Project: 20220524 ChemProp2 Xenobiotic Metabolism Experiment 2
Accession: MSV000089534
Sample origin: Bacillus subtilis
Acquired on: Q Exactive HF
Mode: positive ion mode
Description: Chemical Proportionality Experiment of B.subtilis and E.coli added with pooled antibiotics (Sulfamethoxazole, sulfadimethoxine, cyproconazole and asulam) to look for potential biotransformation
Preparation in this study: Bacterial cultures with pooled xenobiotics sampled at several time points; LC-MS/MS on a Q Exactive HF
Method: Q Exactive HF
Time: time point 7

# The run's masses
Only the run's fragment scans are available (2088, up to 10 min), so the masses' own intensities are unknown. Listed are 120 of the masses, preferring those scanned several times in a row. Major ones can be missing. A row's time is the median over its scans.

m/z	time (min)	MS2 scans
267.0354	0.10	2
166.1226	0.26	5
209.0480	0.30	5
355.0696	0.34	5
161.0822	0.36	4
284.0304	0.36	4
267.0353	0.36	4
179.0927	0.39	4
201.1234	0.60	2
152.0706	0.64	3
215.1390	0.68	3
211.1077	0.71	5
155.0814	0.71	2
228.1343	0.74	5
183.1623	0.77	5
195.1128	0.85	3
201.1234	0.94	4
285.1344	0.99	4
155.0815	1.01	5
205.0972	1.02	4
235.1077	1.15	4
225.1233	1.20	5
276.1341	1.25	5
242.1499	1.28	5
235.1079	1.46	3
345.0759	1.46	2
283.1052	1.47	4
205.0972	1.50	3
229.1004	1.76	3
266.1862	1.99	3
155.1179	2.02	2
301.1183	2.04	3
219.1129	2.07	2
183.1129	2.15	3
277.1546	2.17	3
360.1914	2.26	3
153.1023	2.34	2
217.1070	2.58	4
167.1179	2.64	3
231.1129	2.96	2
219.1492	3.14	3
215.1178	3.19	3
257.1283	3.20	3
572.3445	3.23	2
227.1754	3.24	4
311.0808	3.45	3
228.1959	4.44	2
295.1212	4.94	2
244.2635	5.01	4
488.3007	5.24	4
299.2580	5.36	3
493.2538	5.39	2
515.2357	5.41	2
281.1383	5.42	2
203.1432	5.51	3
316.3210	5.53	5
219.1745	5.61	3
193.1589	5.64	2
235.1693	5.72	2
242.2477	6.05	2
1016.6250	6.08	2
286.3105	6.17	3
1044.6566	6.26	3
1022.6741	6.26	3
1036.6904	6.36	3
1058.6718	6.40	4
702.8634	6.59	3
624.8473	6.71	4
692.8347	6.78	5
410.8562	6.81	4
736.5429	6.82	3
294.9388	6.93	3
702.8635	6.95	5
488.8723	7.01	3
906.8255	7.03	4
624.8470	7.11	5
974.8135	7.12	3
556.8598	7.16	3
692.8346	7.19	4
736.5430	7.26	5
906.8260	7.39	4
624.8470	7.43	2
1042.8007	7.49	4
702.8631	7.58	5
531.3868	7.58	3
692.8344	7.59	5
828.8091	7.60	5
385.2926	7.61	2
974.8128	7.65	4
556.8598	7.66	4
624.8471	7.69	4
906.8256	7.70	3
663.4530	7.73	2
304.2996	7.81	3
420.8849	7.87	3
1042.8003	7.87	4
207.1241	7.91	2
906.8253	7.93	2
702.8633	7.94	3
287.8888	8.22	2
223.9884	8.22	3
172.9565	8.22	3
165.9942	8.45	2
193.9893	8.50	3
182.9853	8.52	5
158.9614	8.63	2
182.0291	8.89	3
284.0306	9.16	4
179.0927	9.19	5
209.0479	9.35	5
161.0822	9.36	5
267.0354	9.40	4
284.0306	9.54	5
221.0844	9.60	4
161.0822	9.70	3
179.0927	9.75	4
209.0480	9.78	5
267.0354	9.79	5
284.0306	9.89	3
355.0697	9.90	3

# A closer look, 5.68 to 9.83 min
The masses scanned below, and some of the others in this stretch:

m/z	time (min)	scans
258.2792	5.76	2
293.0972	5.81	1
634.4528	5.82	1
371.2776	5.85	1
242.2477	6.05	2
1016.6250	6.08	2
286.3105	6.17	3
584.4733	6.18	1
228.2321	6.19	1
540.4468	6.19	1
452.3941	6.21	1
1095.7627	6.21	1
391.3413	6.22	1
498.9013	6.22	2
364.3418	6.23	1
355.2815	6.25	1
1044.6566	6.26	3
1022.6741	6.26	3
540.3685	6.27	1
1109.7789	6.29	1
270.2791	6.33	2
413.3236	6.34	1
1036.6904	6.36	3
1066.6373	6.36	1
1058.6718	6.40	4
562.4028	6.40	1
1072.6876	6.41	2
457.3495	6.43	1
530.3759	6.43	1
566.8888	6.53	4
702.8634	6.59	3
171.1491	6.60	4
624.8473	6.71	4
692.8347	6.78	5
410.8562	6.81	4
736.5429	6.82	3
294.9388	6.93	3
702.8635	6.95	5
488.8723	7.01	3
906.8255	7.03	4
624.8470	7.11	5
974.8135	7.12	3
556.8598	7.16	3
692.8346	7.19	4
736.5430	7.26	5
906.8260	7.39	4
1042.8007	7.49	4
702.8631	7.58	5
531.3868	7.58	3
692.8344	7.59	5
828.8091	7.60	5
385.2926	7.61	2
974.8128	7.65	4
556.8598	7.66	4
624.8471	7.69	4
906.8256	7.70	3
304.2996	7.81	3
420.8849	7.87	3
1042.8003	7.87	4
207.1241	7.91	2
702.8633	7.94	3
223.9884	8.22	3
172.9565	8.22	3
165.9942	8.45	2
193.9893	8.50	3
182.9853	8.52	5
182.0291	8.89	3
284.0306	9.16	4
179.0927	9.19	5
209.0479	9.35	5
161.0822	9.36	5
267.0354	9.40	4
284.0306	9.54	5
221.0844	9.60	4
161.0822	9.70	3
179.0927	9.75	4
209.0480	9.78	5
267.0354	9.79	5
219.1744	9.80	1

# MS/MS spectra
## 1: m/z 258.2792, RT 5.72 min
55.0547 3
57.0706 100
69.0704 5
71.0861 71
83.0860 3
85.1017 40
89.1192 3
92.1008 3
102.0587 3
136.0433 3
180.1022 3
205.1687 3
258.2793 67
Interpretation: Ion formula C16H36NO+; adduct and structure open. (p = 1.00).
Annotated peaks:
- 258.2793: C16H36NO+ precursor
- 85.1017: C6H13+
- 71.0861: C5H11+
- 69.0704: C5H9+
- 57.0706: C4H9+

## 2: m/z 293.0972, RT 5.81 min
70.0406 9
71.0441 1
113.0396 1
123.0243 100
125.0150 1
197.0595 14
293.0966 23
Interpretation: Likely formula C19H13FO2 ([M+H]+, ion C19H14FO2+). (p = 0.99). Class: Benzene and substituted derivatives.
Possible structures for C19H13FO2 [M+H]+ (probability):
- 0.26 (2-fluorophenyl)-(4-phenoxyphenyl)methanone, O=C(c1ccc(Oc2ccccc2)cc1)c1ccccc1F
- 0.08 (4-fluorophenyl)-(4-phenoxyphenyl)methanone, O=C(c1ccc(F)cc1)c1ccc(Oc2ccccc2)cc1
- 0.66 none of these
Annotated peaks:
- 293.0966: C19H14FO2+ precursor
- 197.0595: C13H9O2+ loss of C6H5F
- 123.0243: C7H4FO+

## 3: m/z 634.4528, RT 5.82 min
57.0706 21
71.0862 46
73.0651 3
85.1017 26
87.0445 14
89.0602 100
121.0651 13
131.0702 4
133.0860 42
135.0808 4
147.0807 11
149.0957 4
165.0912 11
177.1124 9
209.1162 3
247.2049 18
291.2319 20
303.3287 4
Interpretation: [M+NH4]+, C33H60O10, CCCCCCCCCc1ccc(OCCOCCOCCOCCOCCOCCOCCOCCOCCO)cc1, Nonoxynol-9 [level 2]. Class: Benzenoids / Phenol ethers.
Annotated peaks:
- 291.2319: C19H31O2+
- 247.2049: C17H27O+
- 177.1124: C8H17O4+
- 165.0912: C10H13O2+
- 149.0957: C10H13O+
- 147.0807: C10H11O+
- 135.0808: C9H11O+
- 133.0860: C6H13O3+
- 131.0702: C6H11O3+
- 121.0651: C8H9O+
- 89.0602: C4H9O2+
- 87.0445: C4H7O2+
- 85.1017: C6H13+
- 71.0862: C5H11+
- 57.0706: C4H9+

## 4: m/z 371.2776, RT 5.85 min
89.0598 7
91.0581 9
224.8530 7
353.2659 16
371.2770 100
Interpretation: Reads as siloxane background ion. A better scan would help confirm this. (p = 0.92)

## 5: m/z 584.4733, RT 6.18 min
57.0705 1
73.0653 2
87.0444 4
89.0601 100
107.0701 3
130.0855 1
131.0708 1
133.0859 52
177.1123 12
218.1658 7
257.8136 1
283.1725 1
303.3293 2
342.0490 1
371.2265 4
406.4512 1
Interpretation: Tentatively CCCCCCCCCCCCCCOCCOCCOCCOCCOCCOCCOCCOCCO or a related isomer (C30H62O9, [M+NH4]+). (p = 0.60). Class: Organooxygen compounds.
Annotated peaks:
- 177.1123: C8H17O4+
- 133.0859: C6H13O3+
- 89.0601: C4H9O2+

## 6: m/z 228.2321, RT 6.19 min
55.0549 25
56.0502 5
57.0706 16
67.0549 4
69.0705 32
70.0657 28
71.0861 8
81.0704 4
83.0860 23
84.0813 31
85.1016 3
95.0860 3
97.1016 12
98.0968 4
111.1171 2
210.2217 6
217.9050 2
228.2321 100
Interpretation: Likely formula C14H29NO ([M+H]+, ion C14H30NO+). (p = 0.86).
Annotated peaks:
- 228.2321: C14H30NO+ precursor
- 210.2217: C14H28N+ loss of H2O
- 111.1171: C8H15+
- 98.0968: C6H12N+
- 97.1016: C7H13+
- 95.0860: C7H11+
- 85.1016: C6H13+
- 84.0813: C5H10N+
- 83.0860: C6H11+
- 81.0704: C6H9+
- 71.0861: C5H11+
- 70.0657: C4H8N+
- 69.0705: C5H9+
- 67.0549: C5H7+
- 57.0706: C4H9+
- 56.0502: C3H6N+
- 55.0549: C4H7+

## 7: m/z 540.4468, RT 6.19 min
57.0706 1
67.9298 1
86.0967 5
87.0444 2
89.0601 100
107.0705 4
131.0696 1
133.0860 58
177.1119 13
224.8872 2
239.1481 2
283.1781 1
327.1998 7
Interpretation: Tentatively CCCCCCCCCCCCCCOCCOCCOCCOCCOCCOCCOCCO or a related isomer (C28H58O8, [M+NH4]+). (p = 0.60) Class: Organooxygen compounds.

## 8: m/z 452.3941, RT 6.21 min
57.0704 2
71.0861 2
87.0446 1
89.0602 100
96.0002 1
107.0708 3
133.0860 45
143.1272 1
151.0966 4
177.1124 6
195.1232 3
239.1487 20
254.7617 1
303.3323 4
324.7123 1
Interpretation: [M+NH4]+ of C24H50O6; probably CCCCCCCCCCCCCCOCCOCCOCCOCCOCCO or a near isomer. (p = 0.74). Class: Organooxygen compounds.
Annotated peaks:
- 239.1487: C10H23O6+

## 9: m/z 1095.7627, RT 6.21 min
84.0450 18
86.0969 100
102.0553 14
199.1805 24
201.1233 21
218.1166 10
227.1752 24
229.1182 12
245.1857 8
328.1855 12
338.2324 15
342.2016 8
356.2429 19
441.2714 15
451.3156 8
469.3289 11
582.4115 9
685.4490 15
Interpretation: Ion formula probably C56H103N8O13+. (p = 0.69).
Annotated peaks:
- 356.2429: C19H34NO5+
- 338.2324: C19H32NO4+
- 245.1857: C12H25N2O3+
- 229.1182: C10H17N2O4+
- 227.1752: C12H23N2O2+
- 201.1233: C9H17N2O3+
- 199.1805: C11H23N2O+
- 102.0553: C4H8NO2+
- 86.0969: C5H12N+
- 84.0450: C4H6NO+

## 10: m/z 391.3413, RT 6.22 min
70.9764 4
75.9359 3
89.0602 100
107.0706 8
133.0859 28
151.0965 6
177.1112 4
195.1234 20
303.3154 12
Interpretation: [M+H]+ of C22H46O5; probably 2-[2-[2-(2-tetradecoxyethoxy)ethoxy]ethoxy]ethanol, CCCCCCCCCCCCCCOCCOCCOCCOCCO or a near isomer. (p = 0.72). Class: Organooxygen compounds.
Annotated peaks:
- 195.1234: C8H19O5+
- 151.0965: C6H15O4+
- 107.0706: C4H11O3+

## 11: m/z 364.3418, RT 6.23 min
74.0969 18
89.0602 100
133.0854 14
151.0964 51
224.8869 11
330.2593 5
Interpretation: Likely formula C20H42O4 ([M+NH4]+, ion C20H46NO4+). (p = 0.77). Class: Organooxygen compounds.
Possible structures for C20H42O4 [M+NH4]+ (probability):
- 0.51 2-[2-(2-tetradecoxyethoxy)ethoxy]ethanol, CCCCCCCCCCCCCCOCCOCCOCCO
- 0.05 2-[2-(2-tetradecan-2-yloxyethoxy)ethoxy]ethanol, CCCCCCCCCCCCC(C)OCCOCCOCCO
- 0.44 none of these
Annotated peaks:
- 151.0964: C6H15O4+

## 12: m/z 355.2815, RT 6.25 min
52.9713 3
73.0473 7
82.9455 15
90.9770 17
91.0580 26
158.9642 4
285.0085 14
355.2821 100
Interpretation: Ion formula C19H40NaO4+; adduct and structure open. This ion alone may not settle the call.

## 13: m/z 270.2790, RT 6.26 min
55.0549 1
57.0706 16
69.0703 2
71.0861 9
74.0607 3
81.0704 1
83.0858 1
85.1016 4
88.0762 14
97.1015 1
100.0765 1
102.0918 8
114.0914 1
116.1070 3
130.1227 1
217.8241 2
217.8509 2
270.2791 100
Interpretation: Tentatively Heptadecanamide, CCCCCCCCCCCCCCCCC(N)=O or a related isomer (C17H35NO, [M+H]+). (p = 0.58). Class: Fatty Acyls.
Annotated peaks:
- 270.2791: C17H36NO+ precursor
- 130.1227: C7H16NO+
- 116.1070: C6H14NO+
- 114.0914: C6H12NO+
- 102.0918: C5H12NO+
- 100.0765: C5H10NO+
- 97.1015: C7H13+
- 88.0762: C4H10NO+
- 85.1016: C6H13+
- 83.0858: C6H11+
- 81.0704: C6H9+
- 74.0607: C3H8NO+
- 71.0861: C5H11+
- 69.0703: C5H9+
- 57.0706: C4H9+
- 55.0549: C4H7+

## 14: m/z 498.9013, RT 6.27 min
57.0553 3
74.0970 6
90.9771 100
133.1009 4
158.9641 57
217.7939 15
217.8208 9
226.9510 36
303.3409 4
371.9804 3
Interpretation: Reads as salt cluster ion. (p = 0.96)

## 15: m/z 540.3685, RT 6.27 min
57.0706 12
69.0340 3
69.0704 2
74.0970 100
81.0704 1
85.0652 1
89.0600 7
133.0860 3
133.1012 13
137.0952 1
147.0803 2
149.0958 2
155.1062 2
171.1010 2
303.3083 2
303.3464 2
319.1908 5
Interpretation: Ion formula probably C33H50NO5+. The call may need more than this one scan. (p = 0.69).
Possible structures for C33H49NO5 [M+H]+ (probability):
- 0.14 Phe-DCA, CC(CCC(=O)NC(Cc1ccccc1)C(=O)O)C1CCC2C3CCC4CC(O)CCC4(C)C3CC(O)C12C
- 0.86 none of these
Annotated peaks:
- 319.1908: C19H27O4+
- 133.1012: C10H13+
- 74.0970: C4H12N+
- 57.0706: C4H9+

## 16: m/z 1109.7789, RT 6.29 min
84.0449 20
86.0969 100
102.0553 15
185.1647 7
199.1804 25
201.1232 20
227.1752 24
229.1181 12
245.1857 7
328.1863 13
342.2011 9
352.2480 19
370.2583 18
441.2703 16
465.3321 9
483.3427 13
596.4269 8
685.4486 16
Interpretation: Likely formula C57H101N7O13 ([M+NH4]+, ion C57H105N8O13+). (p = 0.89). Class: Peptidomimetics.
Annotated peaks:
- 483.3427: C26H47N2O6+
- 465.3321: C26H45N2O5+
- 370.2583: C20H36NO5+
- 352.2480: C20H34NO4+
- 328.1863: C15H26N3O5+
- 245.1857: C12H25N2O3+
- 229.1181: C10H17N2O4+
- 227.1752: C12H23N2O2+
- 201.1232: C9H17N2O3+
- 199.1804: C11H23N2O+
- 185.1647: C10H21N2O+
- 102.0553: C4H8NO2+
- 86.0969: C5H12N+
- 84.0449: C4H6NO+

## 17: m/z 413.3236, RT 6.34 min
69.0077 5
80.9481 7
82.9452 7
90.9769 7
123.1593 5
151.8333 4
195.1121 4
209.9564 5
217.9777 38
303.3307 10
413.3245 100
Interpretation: Ion formula C22H46NaO5+; adduct and structure open. This ion alone may not settle the call.

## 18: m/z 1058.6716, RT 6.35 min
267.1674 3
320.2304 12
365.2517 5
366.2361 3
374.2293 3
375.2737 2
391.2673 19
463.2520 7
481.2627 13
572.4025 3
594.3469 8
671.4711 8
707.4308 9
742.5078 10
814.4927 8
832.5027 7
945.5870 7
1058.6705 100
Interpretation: Likely formula C53H93N7O13 ([M+Na]+, ion C53H93N7NaO13+). (p = 0.99). Class: Peptidomimetics.
Annotated peaks:
- 1058.6705: C53H93N7NaO13+ precursor
- 945.5870: C47H82N6NaO12+

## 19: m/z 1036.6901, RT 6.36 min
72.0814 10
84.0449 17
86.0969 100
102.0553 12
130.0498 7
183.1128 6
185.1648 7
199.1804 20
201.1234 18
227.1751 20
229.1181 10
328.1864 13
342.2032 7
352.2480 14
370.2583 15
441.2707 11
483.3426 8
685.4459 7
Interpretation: Elutes with scan 18, and together they fit one molecule, C53H93N7O13, as [M+Na]+ there and [M+H]+ here. That would make the ion C53H94N7O13+.
Annotated peaks:
- 483.3426: C26H47N2O6+
- 370.2583: C20H36NO5+
- 352.2480: C20H34NO4+
- 328.1864: C15H26N3O5+
- 229.1181: C10H17N2O4+
- 227.1751: C12H23N2O2+
- 201.1234: C9H17N2O3+
- 199.1804: C11H23N2O+
- 185.1648: C10H21N2O+
- 183.1128: C9H15N2O2+
- 130.0498: C5H8NO3+
- 102.0553: C4H8NO2+
- 86.0969: C5H12N+
- 84.0449: C4H6NO+
- 72.0814: C4H10N+

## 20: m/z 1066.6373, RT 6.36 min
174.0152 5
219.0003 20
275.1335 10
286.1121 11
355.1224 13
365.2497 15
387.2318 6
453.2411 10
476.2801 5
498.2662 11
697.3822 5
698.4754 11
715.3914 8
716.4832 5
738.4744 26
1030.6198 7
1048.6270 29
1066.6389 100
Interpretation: Losses from the precursor: H2O to 1048.6270, 2 H2O to 1030.6198.

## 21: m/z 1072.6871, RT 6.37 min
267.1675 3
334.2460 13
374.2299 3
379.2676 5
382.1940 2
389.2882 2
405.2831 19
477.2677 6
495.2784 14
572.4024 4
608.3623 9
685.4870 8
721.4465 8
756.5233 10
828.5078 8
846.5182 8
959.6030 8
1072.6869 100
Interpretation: Tentatively CC(C)CCCCCCCCCCC1CC(O)=NC(CCC(=O)O)C(O)=NC(CC(C)C)C(O)=NC(CC(C)C)C(O)=NC(CC(C)C)C(O)=NC(CC(=O)O)C(O)=NC(CC(C)C)C(O)=NC(C(C)C)C(=O)O1 or a related isomer (C54H95N7O13, [M+Na]+). (p = 0.51). Class: Peptidomimetics.
Annotated peaks:
- 1072.6869: C54H95N7NaO13+ precursor
- 959.6030: C48H84N6NaO12+

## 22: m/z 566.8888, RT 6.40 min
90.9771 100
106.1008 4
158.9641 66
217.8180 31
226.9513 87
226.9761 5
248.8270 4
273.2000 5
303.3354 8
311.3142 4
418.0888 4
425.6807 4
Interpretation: Reads as salt cluster ion. (p = 0.80)

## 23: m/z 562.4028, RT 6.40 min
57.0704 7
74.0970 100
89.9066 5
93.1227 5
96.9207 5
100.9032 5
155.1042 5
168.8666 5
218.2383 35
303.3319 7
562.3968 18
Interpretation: Fragments with one fitting formula: 74.0970 C4H12N+, 57.0704 C4H9+.

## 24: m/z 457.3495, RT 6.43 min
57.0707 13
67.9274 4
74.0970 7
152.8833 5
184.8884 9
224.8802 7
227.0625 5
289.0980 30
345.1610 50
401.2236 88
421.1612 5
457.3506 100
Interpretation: Ion formula probably C24H50NaO6+. This ion alone may not settle the call. Much of the strong signal is not assigned to this ion.

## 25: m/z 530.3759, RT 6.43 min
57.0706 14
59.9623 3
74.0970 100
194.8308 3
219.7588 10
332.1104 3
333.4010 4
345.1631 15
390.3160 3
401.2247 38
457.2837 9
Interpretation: Fragments with one fitting formula: 74.0970 C4H12N+. Tentative formulas, best first: C33H53ClNO2+ 0.09.

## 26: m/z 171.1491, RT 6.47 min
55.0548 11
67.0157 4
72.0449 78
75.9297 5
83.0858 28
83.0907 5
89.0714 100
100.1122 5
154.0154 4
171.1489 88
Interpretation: Likely formula C9H18N2O ([M+H]+, ion C9H19N2O+). (p = 0.89).
Possible structures for C9H18N2O [M+H]+ (probability):
- 0.28 3-Cyclohexyl-1,1-dimethylurea, CN(C)C(=O)NC1CCCCC1
- 0.72 none of these
Annotated peaks:
- 171.1489: C9H19N2O+ precursor
- 100.1122: C6H14N+ loss of C3H5NO
- 89.0714: C3H9N2O+ loss of C6H10
- 83.0858: C6H11+ loss of C3H8N2O
- 72.0449: C3H6NO+ loss of C6H13N
- 55.0548: C4H7+

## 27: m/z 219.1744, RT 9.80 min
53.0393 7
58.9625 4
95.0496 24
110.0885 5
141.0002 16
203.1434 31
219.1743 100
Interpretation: Likely formula C15H22O ([M+H]+, ion C15H23O+). (p = 0.86).
Annotated peaks:
- 219.1743: C15H23O+ precursor
- 203.1434: C14H19O+ loss of CH4
- 95.0496: C6H7O+
- 53.0393: C4H5+

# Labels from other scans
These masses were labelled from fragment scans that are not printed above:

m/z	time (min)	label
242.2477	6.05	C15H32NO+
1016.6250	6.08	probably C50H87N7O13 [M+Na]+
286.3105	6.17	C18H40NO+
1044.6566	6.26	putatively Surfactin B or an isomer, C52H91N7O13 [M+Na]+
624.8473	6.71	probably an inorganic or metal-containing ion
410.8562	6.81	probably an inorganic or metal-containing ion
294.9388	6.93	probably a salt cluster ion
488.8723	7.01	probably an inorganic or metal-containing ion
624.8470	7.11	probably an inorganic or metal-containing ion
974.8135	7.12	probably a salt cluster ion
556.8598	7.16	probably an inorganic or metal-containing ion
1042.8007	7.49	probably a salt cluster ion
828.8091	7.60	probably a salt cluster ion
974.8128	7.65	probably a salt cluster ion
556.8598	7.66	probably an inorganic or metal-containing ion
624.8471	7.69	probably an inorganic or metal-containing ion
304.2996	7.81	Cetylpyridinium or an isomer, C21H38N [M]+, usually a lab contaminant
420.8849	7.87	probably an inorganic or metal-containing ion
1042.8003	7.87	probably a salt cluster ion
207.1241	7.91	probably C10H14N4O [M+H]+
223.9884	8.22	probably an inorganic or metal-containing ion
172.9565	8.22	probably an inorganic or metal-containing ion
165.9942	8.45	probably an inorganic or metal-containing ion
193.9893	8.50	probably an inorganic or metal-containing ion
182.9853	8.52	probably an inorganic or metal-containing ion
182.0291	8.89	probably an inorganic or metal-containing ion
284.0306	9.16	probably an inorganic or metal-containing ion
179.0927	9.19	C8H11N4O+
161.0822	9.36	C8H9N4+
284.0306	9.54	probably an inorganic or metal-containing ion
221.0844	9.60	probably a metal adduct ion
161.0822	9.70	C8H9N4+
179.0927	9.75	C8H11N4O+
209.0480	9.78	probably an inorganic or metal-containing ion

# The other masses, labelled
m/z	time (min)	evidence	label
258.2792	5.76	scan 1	C16H36NO+
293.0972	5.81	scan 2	probably C19H13FO2 [M+H]+
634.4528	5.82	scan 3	putatively Nonoxynol-9, C33H60O10 [M+NH4]+, usually a lab contaminant
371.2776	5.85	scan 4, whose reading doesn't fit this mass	not assigned
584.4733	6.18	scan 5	tentatively CCCCCCCCCCCCCCOCCOCCOCCOCCOCCOCCOCCOCCO or an isomer, C30H62O9 [M+NH4]+, usually a lab contaminant
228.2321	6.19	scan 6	probably C14H29NO [M+H]+
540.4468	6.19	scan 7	tentatively CCCCCCCCCCCCCCOCCOCCOCCOCCOCCOCCOCCO or an isomer, C28H58O8 [M+NH4]+, usually a lab contaminant
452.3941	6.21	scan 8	likely CCCCCCCCCCCCCCOCCOCCOCCOCCOCCO or an isomer, C24H50O6 [M+NH4]+, usually a lab contaminant
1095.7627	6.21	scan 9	tentatively C56H103N8O13+
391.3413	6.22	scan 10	likely 2-[2-[2-(2-tetradecoxyethoxy)ethoxy]ethoxy]ethanol or an isomer, C22H46O5 [M+H]+, usually a lab contaminant
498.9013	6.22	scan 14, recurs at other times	probably a salt cluster ion (perhaps background, or a peak's tail)
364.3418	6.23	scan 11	probably C20H42O4 [M+NH4]+, in a PEG-type series, so probably a contaminant
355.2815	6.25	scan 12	probably C19H40NaO4+
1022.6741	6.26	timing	probably [M+H]+ of the molecule that gives 1044.6566 (putatively Surfactin B or an isomer)
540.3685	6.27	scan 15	tentatively C33H50NO5+
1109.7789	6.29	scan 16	probably C57H101N7O13 [M+NH4]+
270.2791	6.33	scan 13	tentatively Heptadecanamide or an isomer, C17H35NO [M+H]+, usually a lab contaminant
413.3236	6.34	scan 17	probably C22H46NaO5+
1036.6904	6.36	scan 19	probably C53H93N7O13 [M+H]+
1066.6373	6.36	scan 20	not assigned
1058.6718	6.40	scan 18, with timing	probably [M+Na]+ of the molecule that gives 1036.6904 (C53H93N7O13)
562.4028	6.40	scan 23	not assigned
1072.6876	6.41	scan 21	tentatively CC(C)CCCCCCCCCCC1CC(O)=NC(CCC(=O)O)C(O)=NC(CC(C)C)C(O)=NC(CC(C)C)C(O)=NC(CC(C)C)C(O)=NC(CC(=O)O)C(O)=NC(CC(C)C)C(O)=NC(C(C)C)C(=O)O1 or an isomer, C54H95N7O13 [M+Na]+
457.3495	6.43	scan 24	tentatively C24H50NaO6+ (the spectrum may be mixed)
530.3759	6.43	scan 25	not assigned
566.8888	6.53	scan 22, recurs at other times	probably a salt cluster ion (perhaps background, or a peak's tail)
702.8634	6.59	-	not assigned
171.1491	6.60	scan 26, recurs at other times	probably C9H18N2O [M+H]+ (perhaps background, or a peak's tail)
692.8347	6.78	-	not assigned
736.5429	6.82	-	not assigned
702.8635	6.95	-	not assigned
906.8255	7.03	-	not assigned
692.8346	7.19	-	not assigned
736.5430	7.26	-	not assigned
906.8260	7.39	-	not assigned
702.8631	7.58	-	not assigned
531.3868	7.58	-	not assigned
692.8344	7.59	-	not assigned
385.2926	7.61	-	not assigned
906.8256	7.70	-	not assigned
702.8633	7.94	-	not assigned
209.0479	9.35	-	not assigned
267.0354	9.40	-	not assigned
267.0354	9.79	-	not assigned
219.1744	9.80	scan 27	probably C15H22O [M+H]+

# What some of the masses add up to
- At 6.26 min, 2 masses probably come from one molecule, putatively Surfactin B or an isomer (C52H91N7O13): 1044.6566 [M+Na]+ and 1022.6741 [M+H]+.
- At 6.36 min, 2 masses probably come from one molecule, C53H93N7O13: 1036.6904 [M+H]+ and 1058.6718 [M+Na]+.